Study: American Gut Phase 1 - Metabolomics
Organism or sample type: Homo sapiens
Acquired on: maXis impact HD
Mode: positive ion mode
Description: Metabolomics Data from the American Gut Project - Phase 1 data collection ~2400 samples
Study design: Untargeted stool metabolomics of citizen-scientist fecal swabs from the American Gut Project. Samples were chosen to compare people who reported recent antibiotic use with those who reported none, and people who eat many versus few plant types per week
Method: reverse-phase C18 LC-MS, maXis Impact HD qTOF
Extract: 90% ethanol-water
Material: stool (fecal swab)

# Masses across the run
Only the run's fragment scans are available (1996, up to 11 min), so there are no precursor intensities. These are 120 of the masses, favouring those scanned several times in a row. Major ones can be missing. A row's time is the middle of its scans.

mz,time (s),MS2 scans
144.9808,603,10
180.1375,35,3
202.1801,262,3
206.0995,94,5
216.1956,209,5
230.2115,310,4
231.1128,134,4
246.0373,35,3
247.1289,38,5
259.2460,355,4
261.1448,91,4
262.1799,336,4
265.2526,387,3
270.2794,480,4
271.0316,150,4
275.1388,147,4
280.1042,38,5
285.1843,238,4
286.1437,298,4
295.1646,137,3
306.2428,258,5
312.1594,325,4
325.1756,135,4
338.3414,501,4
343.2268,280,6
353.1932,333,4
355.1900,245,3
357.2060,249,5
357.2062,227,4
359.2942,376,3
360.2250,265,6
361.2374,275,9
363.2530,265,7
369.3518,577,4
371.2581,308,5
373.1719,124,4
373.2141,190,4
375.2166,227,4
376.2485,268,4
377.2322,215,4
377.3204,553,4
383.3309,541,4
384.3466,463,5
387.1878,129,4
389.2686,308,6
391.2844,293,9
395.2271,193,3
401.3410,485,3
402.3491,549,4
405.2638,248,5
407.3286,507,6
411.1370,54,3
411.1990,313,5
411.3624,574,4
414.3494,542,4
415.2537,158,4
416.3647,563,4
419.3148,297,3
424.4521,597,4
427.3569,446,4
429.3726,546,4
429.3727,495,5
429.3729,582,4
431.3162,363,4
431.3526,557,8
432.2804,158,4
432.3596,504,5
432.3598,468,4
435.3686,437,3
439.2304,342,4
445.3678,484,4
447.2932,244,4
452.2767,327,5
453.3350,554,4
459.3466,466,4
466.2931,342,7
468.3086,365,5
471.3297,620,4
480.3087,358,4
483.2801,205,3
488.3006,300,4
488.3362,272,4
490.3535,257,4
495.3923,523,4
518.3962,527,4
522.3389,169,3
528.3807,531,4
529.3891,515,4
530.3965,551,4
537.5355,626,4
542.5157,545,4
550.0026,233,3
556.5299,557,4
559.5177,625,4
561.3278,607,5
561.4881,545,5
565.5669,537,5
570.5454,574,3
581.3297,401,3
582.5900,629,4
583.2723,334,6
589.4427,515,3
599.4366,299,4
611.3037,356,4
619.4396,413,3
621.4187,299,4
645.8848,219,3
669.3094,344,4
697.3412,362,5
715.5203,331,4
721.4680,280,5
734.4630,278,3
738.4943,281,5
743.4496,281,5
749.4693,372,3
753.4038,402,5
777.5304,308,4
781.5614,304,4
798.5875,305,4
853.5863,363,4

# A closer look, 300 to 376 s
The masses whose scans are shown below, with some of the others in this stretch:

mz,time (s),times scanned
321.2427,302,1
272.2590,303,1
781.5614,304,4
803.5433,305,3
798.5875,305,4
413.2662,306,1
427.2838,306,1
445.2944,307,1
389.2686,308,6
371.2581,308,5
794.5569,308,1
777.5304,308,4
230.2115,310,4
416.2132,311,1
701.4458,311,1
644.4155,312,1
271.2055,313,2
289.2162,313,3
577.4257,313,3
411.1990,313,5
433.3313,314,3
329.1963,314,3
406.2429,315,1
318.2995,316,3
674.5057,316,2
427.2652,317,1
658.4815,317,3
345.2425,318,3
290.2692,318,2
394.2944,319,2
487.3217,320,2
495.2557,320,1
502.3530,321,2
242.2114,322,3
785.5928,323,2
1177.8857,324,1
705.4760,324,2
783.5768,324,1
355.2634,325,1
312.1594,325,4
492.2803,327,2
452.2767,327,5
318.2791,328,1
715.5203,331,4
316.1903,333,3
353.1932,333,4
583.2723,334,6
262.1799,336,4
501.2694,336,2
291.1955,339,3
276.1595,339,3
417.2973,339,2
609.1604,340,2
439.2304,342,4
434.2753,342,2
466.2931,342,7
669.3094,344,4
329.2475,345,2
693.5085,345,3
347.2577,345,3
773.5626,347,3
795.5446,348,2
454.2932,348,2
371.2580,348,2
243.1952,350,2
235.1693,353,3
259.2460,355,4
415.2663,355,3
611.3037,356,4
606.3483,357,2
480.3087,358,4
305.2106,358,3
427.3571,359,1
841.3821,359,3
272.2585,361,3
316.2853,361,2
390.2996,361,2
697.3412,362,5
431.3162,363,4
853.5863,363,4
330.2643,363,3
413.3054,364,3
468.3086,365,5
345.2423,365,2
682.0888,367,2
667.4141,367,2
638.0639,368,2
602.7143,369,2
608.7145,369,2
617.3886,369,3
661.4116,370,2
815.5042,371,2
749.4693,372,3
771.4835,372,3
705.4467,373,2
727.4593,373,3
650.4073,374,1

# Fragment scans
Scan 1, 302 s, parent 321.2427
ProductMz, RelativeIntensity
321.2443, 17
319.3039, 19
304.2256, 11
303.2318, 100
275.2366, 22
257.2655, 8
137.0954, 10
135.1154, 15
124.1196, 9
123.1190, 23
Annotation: Ion formula C20H33O3+; adduct and structure open. (p = 1.00).
Possible structures for C20H32O3 [M+H]+ (probability):
- 6-Oxocativic acid, CC1=CC(=O)C2C(C)(C)CCCC2(C)C1CCC(C)CC(=O)O 14%
- CC1(C)CCCC2(C)C1CCC1(C)C3COC(=O)C3(O)CCC21 8%
- something else 78%
Assigned peaks:
- 137.0954 = C9H13O+
- 275.2366 = C19H31O+
- 303.2318 = C20H31O2+
- 321.2443 = C20H33O3+ precursor

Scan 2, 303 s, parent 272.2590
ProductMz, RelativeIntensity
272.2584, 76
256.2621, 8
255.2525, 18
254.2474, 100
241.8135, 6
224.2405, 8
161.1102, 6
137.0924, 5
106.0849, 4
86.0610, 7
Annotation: Ion formula C16H34NO2+; adduct and structure open. This scan alone may not settle the call. (p = 0.94).
Assigned peaks:
- 254.2474 = C16H32NO+
- 272.2584 = C16H34NO2+ precursor

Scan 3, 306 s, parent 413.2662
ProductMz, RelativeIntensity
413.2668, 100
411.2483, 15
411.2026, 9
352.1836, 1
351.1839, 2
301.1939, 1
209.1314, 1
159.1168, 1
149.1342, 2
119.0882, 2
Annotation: Likely formula C24H38O4 ([M+Na]+, ion C24H38NaO4+).

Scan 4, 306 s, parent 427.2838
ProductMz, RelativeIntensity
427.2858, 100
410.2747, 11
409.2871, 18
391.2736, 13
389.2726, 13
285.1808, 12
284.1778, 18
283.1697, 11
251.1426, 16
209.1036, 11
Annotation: Ion formula probably C27H39O4+.

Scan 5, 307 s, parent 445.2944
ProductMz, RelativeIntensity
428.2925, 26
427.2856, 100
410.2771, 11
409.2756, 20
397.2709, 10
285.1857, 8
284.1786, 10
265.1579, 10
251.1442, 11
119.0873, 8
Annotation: Likely formula C27H40O5 ([M+H]+, ion C27H41O5+).

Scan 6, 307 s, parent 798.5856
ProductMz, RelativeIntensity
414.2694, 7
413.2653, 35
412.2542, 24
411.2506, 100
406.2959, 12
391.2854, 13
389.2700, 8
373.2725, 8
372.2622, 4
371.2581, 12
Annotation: Appears at about the same time as scan 3, and together they fit one molecule, C24H38O4, as [M+Na]+ there and [2M+NH4]+ here. The ion is then C48H80NO8+.

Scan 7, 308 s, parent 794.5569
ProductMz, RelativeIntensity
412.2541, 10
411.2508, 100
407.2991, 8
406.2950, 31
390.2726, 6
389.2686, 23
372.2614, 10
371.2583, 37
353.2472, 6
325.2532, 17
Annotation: Ion formula probably C48H76NO8+. This ion alone may not settle the call.

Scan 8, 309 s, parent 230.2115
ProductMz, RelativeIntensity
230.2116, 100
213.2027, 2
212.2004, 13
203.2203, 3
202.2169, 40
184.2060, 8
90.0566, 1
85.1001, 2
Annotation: Likely formula C13H27NO2 ([M+H]+, ion C13H28NO2+). This scan alone may not settle the call. (p = 0.88).
Assigned peaks:
- 184.2060 = C12H26N+
- 202.2169 = C12H28NO+
- 212.2004 = C13H26NO+
- 230.2116 = C13H28NO2+ precursor

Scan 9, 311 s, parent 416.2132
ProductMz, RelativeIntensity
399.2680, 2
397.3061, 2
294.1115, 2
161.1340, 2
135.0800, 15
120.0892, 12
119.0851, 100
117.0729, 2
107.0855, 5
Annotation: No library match. No confident formula. Fragments with one fitting formula: 135.0800 C9H11O+, 119.0851 C9H11+.

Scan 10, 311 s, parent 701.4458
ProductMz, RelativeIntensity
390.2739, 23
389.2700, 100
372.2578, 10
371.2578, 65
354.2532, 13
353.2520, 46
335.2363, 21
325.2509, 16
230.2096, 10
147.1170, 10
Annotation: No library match. No confident formula. Fragments with one fitting formula: 147.1170 C11H15+.

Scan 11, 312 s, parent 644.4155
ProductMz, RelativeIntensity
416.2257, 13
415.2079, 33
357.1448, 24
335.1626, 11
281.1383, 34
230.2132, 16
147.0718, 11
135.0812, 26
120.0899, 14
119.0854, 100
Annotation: Ion formula probably C37H58NO8+. (p = 0.59).
Assigned peaks:
- 119.0854 = C9H11+
- 135.0812 = C9H11O+
- 281.1383 = C15H21O5+

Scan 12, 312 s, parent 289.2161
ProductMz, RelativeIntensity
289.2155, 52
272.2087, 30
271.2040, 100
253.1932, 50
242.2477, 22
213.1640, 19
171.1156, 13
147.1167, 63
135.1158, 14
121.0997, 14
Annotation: Ion formula C19H29O2+; adduct and structure open. This scan alone may not settle the call.

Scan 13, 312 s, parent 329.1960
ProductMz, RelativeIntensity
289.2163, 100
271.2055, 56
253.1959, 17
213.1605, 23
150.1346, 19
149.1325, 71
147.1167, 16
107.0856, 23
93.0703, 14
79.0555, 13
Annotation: Ion formula C17H29O6+; adduct and structure open. This scan alone may not settle the call. Much of the strong signal is not assigned to this ion.

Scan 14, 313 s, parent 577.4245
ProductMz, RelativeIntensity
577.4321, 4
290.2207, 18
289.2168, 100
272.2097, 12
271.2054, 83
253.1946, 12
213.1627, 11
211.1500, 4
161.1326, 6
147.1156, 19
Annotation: Ion formula C38H57O4+; adduct and structure open. (p = 0.99). Class: Steroids and steroid derivatives.
Assigned peaks:
- 161.1326 = C12H17+
- 213.1627 = C16H21+
- 253.1946 = C19H25+
- 271.2054 = C19H27O+
- 289.2168 = C19H29O2+

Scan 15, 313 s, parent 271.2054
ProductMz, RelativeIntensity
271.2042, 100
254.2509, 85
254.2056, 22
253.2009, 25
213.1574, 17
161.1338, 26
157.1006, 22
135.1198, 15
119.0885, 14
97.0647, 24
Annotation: Ion formula probably C19H27O+. Much of the strong signal is not assigned to this ion.

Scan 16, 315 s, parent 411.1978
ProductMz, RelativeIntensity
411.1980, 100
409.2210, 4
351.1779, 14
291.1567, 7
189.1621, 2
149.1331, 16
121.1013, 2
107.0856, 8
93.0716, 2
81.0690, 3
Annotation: Ion formula C19H32NaO8+; adduct and structure open. This scan alone may not settle the call. (p = 0.93).
Assigned peaks:
- 81.0690 = C6H9+
- 107.0856 = C8H11+
- 121.1013 = C9H13+
- 149.1331 = C11H17+
- 291.1567 = C15H24NaO4+
- 351.1779 = C17H28NaO6+
- 411.1980 = C19H32NaO8+ precursor

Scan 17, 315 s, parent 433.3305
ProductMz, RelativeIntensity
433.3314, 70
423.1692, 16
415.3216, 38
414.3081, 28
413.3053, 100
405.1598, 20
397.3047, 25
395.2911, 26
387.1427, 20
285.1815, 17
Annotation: Ion formula probably C27H45O4+.

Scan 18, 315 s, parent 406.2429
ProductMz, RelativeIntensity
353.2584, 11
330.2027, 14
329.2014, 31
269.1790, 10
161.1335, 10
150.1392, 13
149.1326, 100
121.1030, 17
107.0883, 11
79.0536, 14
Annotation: Likely formula C19H32O8 ([M+NH4]+, ion C19H36NO8+). This scan alone may not settle the call. (p = 0.75).
Assigned peaks:
- 79.0536 = C6H7+
- 149.1326 = C11H17+

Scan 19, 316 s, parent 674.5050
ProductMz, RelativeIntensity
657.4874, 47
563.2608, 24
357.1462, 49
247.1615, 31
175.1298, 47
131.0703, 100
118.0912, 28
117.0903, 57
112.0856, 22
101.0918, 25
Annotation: Ion formula probably C33H72NO12+. This scan alone may not settle the call.

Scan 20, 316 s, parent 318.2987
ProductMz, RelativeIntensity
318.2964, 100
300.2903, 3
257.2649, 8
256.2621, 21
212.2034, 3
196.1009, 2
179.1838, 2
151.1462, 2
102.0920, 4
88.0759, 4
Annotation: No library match. No confident formula. Fragments with one fitting formula: 88.0759 C4H10NO+.

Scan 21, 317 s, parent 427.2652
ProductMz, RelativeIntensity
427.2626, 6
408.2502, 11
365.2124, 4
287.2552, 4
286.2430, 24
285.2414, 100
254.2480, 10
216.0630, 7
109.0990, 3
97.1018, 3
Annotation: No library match. Tentative formulas, best first: C18H39N2O9+ 0.19.

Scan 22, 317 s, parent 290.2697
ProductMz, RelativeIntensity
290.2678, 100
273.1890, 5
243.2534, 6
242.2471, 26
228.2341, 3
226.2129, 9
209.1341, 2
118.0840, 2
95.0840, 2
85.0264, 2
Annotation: Ion formula C16H36NO3+; adduct and structure open. This scan alone may not settle the call. (p = 0.95).
Assigned peaks:
- 242.2471 = C15H32NO+
- 290.2678 = C16H36NO3+ precursor

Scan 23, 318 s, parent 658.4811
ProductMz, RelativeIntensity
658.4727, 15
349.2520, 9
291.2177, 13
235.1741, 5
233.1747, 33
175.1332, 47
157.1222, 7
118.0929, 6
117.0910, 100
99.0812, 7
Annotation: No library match. No confident formula. Fragments with one fitting formula: 157.1222 C9H17O2+, 117.0910 C6H13O2+.

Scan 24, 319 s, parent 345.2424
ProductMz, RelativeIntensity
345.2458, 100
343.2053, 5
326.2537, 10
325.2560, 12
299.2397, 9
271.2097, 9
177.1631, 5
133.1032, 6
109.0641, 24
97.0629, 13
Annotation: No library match. No confident formula.

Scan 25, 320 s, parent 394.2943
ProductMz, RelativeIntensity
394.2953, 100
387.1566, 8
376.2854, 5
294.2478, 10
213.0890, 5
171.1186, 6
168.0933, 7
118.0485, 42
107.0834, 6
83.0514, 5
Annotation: Ion formula probably C23H40NO4+. This scan alone may not settle the call.

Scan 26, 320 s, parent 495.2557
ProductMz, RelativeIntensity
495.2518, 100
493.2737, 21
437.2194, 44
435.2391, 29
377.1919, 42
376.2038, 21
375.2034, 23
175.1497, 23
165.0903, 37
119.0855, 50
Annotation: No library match. No confident formula. Fragments with one fitting formula: 119.0855 C9H11+.

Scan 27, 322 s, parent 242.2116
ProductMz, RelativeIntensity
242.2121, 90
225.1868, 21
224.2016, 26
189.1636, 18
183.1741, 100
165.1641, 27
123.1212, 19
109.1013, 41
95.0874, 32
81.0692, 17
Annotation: Likely formula C14H27NO2 ([M+H]+, ion C14H28NO2+). (p = 0.77).
Assigned peaks:
- 81.0692 = C6H9+
- 109.1013 = C8H13+
- 165.1641 = C12H21+
- 183.1741 = C12H23O+
- 189.1636 = C14H21+
- 224.2016 = C14H26NO+
- 242.2121 = C14H28NO2+ precursor

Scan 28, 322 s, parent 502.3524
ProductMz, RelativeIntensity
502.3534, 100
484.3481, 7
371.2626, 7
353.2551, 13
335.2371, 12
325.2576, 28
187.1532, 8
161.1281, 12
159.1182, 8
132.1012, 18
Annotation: Likely formula C30H47NO5 ([M+H]+, ion C30H48NO5+).

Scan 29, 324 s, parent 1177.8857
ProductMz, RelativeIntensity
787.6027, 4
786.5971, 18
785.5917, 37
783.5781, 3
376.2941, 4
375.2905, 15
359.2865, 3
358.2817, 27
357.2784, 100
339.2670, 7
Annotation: Ion formula probably C71H122N2O9P+. This scan alone may not settle the call. (p = 0.78).
Assigned peaks:
- 339.2670 = C24H35O+
- 357.2784 = C24H37O2+

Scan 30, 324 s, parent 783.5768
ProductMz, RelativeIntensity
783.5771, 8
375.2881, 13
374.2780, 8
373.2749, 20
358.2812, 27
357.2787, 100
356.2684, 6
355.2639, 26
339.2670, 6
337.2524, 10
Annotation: [M+H]+ of C48H78O8; a weak lead is CC(CCC(=O)O)C1CCC2C3C(O)CC4CC(OC(=O)CCC(C)C5CCC6C7C(O)CC8CC(O)CCC8(C)C7CC(O)C56C)CCC4(C)C3CCC12C or something close to it. (p = 0.52).
Possible structures for C48H78O8 [M+H]+ (probability):
- CC(CCC(=O)O)C1CCC2C3C(O)CC4CC(OC(=O)CCC(C)C5CCC6C7C(O)CC8CC(O)CCC8(C)C7CC(O)C56C)CCC4(C)C3CCC12C 38%
- CC(CCC(=O)OC1CCC2(C)C(C1)CC(O)C1C2CC(O)C2(C)C(C(C)CCC(=O)O)CCC12)C1CCC2C3CCC4CC(O)CCC4(C)C3CC(O)C12C 10%
- CC(CCC(=O)OC1CCC2(C)C(C1)CC(O)C1C2CC(O)C2(C)C(C(C)CCC(=O)O)CCC12)C1CCC2C3C(O)CC4CC(O)CCC4(C)C3CCC12C 7%
- something else 45%
Assigned peaks:
- 337.2524 = C24H33O+
- 339.2670 = C24H35O+
- 355.2639 = C24H35O2+
- 357.2787 = C24H37O2+
- 375.2881 = C24H39O3+
- 783.5771 = C48H79O8+ precursor

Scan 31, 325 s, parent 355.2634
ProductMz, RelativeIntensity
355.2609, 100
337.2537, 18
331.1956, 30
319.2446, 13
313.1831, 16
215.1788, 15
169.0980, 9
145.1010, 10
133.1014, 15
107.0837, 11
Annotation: Ion formula probably C24H35O2+. May be an in-source fragment.

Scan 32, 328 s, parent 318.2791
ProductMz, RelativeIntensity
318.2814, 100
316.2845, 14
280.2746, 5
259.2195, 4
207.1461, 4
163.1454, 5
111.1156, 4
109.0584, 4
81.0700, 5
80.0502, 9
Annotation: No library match. No confident formula. Fragments with one fitting formula: 81.0700 C6H9+.

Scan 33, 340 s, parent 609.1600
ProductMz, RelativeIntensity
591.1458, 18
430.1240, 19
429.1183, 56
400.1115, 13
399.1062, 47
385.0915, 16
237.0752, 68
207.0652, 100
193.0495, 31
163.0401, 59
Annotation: Likely formula C31H28O13 ([M+H]+, ion C31H29O13+). (p = 0.95).
Assigned peaks:
- 193.0495 = C10H9O4+
- 207.0652 = C11H11O4+
- 237.0752 = C12H13O5+
- 385.0915 = C20H17O8+
- 399.1062 = C21H19O8+
- 429.1183 = C22H21O9+

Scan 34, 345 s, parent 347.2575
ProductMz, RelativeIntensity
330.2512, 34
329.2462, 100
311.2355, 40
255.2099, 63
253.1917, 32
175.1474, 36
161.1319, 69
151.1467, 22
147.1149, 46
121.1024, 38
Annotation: Ion formula C22H35O3+; adduct and structure open.

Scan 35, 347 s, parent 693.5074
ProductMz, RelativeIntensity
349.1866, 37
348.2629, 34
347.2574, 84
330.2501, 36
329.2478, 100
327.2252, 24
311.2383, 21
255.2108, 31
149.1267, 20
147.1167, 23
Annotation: Ion formula probably C44H69O6+. This scan alone may not settle the call.

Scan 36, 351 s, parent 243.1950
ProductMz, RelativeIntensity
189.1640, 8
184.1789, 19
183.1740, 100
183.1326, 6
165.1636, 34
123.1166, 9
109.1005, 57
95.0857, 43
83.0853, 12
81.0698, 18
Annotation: Ion formula C14H27O3+; adduct and structure open. (p = 1.00).
Possible structures for C14H26O3 [M+H]+ (probability):
- [(Z)-12-hydroxydodec-9-enyl] acetate, CC(=O)OCCCCCCCCC=CCCO 15%
- something else 85%
Assigned peaks:
- 81.0698 = C6H9+
- 83.0853 = C6H11+
- 95.0857 = C7H11+
- 109.1005 = C8H13+
- 123.1166 = C9H15+
- 165.1636 = C12H21+
- 183.1740 = C12H23O+
- 189.1640 = C14H21+

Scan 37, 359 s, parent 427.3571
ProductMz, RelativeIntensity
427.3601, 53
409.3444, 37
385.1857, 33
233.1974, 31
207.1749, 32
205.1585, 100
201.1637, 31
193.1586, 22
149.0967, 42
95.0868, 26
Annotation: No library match. No confident formula.

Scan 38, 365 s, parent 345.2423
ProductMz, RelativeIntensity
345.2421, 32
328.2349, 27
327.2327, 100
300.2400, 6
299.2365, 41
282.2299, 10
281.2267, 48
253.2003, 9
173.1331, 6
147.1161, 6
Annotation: Ion formula C22H33O3+; adduct and structure open. (p = 1.00).
Assigned peaks:
- 147.1161 = C11H15+
- 173.1331 = C13H17+
- 281.2267 = C21H29+
- 299.2365 = C21H31O+
- 327.2327 = C22H31O2+
- 345.2421 = C22H33O3+ precursor

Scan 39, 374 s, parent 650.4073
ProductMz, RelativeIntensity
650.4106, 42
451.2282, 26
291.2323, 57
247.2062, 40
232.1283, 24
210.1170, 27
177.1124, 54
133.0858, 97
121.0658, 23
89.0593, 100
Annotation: Ion formula C30H61NNaO12+; adduct and structure open. This ion alone may not settle the call. (p = 0.93).
Assigned peaks:
- 89.0593 = C4H9O2+
- 133.0858 = C6H13O3+
- 177.1124 = C8H17O4+
- 247.2062 = C17H27O+
- 291.2323 = C19H31O2+
- 650.4106 = C30H61NNaO12+ precursor

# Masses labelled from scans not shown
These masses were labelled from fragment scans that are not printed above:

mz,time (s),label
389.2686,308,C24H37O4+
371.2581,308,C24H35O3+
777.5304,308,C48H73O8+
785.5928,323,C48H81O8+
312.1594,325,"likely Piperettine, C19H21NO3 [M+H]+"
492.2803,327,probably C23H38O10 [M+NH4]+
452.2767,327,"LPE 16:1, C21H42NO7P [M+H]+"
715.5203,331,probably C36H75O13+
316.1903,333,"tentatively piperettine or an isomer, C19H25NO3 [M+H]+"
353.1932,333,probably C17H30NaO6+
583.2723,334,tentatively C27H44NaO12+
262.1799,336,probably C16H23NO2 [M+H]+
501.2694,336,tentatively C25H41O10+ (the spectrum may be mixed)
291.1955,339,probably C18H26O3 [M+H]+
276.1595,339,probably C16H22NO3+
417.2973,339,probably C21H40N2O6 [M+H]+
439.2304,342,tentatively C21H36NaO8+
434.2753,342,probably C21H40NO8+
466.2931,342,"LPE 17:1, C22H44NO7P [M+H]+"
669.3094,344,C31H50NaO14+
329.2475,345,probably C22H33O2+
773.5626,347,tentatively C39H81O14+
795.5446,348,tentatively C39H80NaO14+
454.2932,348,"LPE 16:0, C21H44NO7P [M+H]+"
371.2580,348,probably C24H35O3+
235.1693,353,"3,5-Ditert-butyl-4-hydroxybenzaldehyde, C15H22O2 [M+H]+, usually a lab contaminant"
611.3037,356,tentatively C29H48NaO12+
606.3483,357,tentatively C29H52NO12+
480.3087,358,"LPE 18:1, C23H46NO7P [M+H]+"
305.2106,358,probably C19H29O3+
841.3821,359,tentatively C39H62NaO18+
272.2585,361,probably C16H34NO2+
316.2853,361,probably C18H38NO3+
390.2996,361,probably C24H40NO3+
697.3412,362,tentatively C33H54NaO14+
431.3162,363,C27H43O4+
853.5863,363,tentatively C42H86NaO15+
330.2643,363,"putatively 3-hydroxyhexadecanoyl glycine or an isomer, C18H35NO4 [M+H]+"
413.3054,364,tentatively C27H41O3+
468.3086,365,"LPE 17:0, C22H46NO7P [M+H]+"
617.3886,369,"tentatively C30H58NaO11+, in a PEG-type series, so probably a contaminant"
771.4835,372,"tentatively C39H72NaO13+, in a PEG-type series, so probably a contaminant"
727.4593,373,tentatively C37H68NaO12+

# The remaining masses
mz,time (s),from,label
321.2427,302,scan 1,C20H33O3+
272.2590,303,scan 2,probably C16H34NO2+
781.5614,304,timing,probably [2M+H]+ of the molecule that gives 413.2662 (C24H38O4)
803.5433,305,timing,probably [2M+Na]+ of the molecule that gives 413.2662 (C24H38O4)
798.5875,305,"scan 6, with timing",probably [2M+NH4]+ of the molecule that gives 413.2662 (C24H38O4)
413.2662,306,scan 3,probably C24H38O4 [M+Na]+
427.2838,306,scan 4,tentatively C27H39O4+
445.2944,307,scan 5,probably C27H40O5 [M+H]+
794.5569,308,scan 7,tentatively C48H76NO8+
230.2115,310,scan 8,probably C13H27NO2 [M+H]+
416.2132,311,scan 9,no label
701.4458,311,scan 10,no label
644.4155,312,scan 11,tentatively C37H58NO8+
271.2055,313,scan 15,tentatively C19H27O+ (the spectrum may be mixed)
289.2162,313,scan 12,probably C19H29O2+
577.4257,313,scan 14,C38H57O4+
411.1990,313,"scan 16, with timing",probably [M+Na]+ of the molecule that gives 406.2429 (C19H32O8)
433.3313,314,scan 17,tentatively C27H45O4+
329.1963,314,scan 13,probably C17H29O6+ (the spectrum may be mixed)
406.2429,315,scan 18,probably C19H32O8 [M+NH4]+
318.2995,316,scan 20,no label
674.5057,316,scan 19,tentatively C33H72NO12+
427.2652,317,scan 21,no label
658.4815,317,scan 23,no label
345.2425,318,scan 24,no label
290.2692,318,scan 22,probably C16H36NO3+
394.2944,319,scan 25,tentatively C23H40NO4+
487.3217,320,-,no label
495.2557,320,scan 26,no label
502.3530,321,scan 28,probably C30H47NO5 [M+H]+
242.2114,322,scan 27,probably C14H27NO2 [M+H]+
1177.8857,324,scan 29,tentatively C71H122N2O9P+
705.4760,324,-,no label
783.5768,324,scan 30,"tentatively CC(CCC(=O)O)C1CCC2C3C(O)CC4CC(OC(=O)CCC(C)C5CCC6C7C(O)CC8CC(O)CCC8(C)C7CC(O)C56C)CCC4(C)C3CCC12C or an isomer, C48H78O8 [M+H]+"
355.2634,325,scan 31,tentatively C24H35O2+
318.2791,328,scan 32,no label
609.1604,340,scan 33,probably C31H28O13 [M+H]+
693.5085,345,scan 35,tentatively C44H69O6+
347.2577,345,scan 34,probably C22H35O3+
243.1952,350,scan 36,C14H27O3+
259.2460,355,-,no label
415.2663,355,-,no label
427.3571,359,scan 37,no label
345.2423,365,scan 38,C22H33O3+
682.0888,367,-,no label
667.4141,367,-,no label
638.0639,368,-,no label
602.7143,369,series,"probably an ethoxylated polymer, one of a series 44.026 Da apart in neutral mass"
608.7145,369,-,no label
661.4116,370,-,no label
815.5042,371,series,"probably an ethoxylated polymer, one of a series 44.026 Da apart in neutral mass"
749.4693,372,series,"probably an ethoxylated polymer, one of a series 44.026 Da apart in neutral mass"
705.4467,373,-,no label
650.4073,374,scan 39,probably C30H61NNaO12+

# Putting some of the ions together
- At 306 s, 4 masses probably come from one molecule, C24H38O4: 413.2662 [M+Na]+, 781.5614 [2M+H]+, 803.5433 [2M+Na]+ and 798.5875 [2M+NH4]+.
- At 315 s, 2 masses probably come from one molecule, C19H32O8: 406.2429 [M+NH4]+ and 411.1990 [M+Na]+.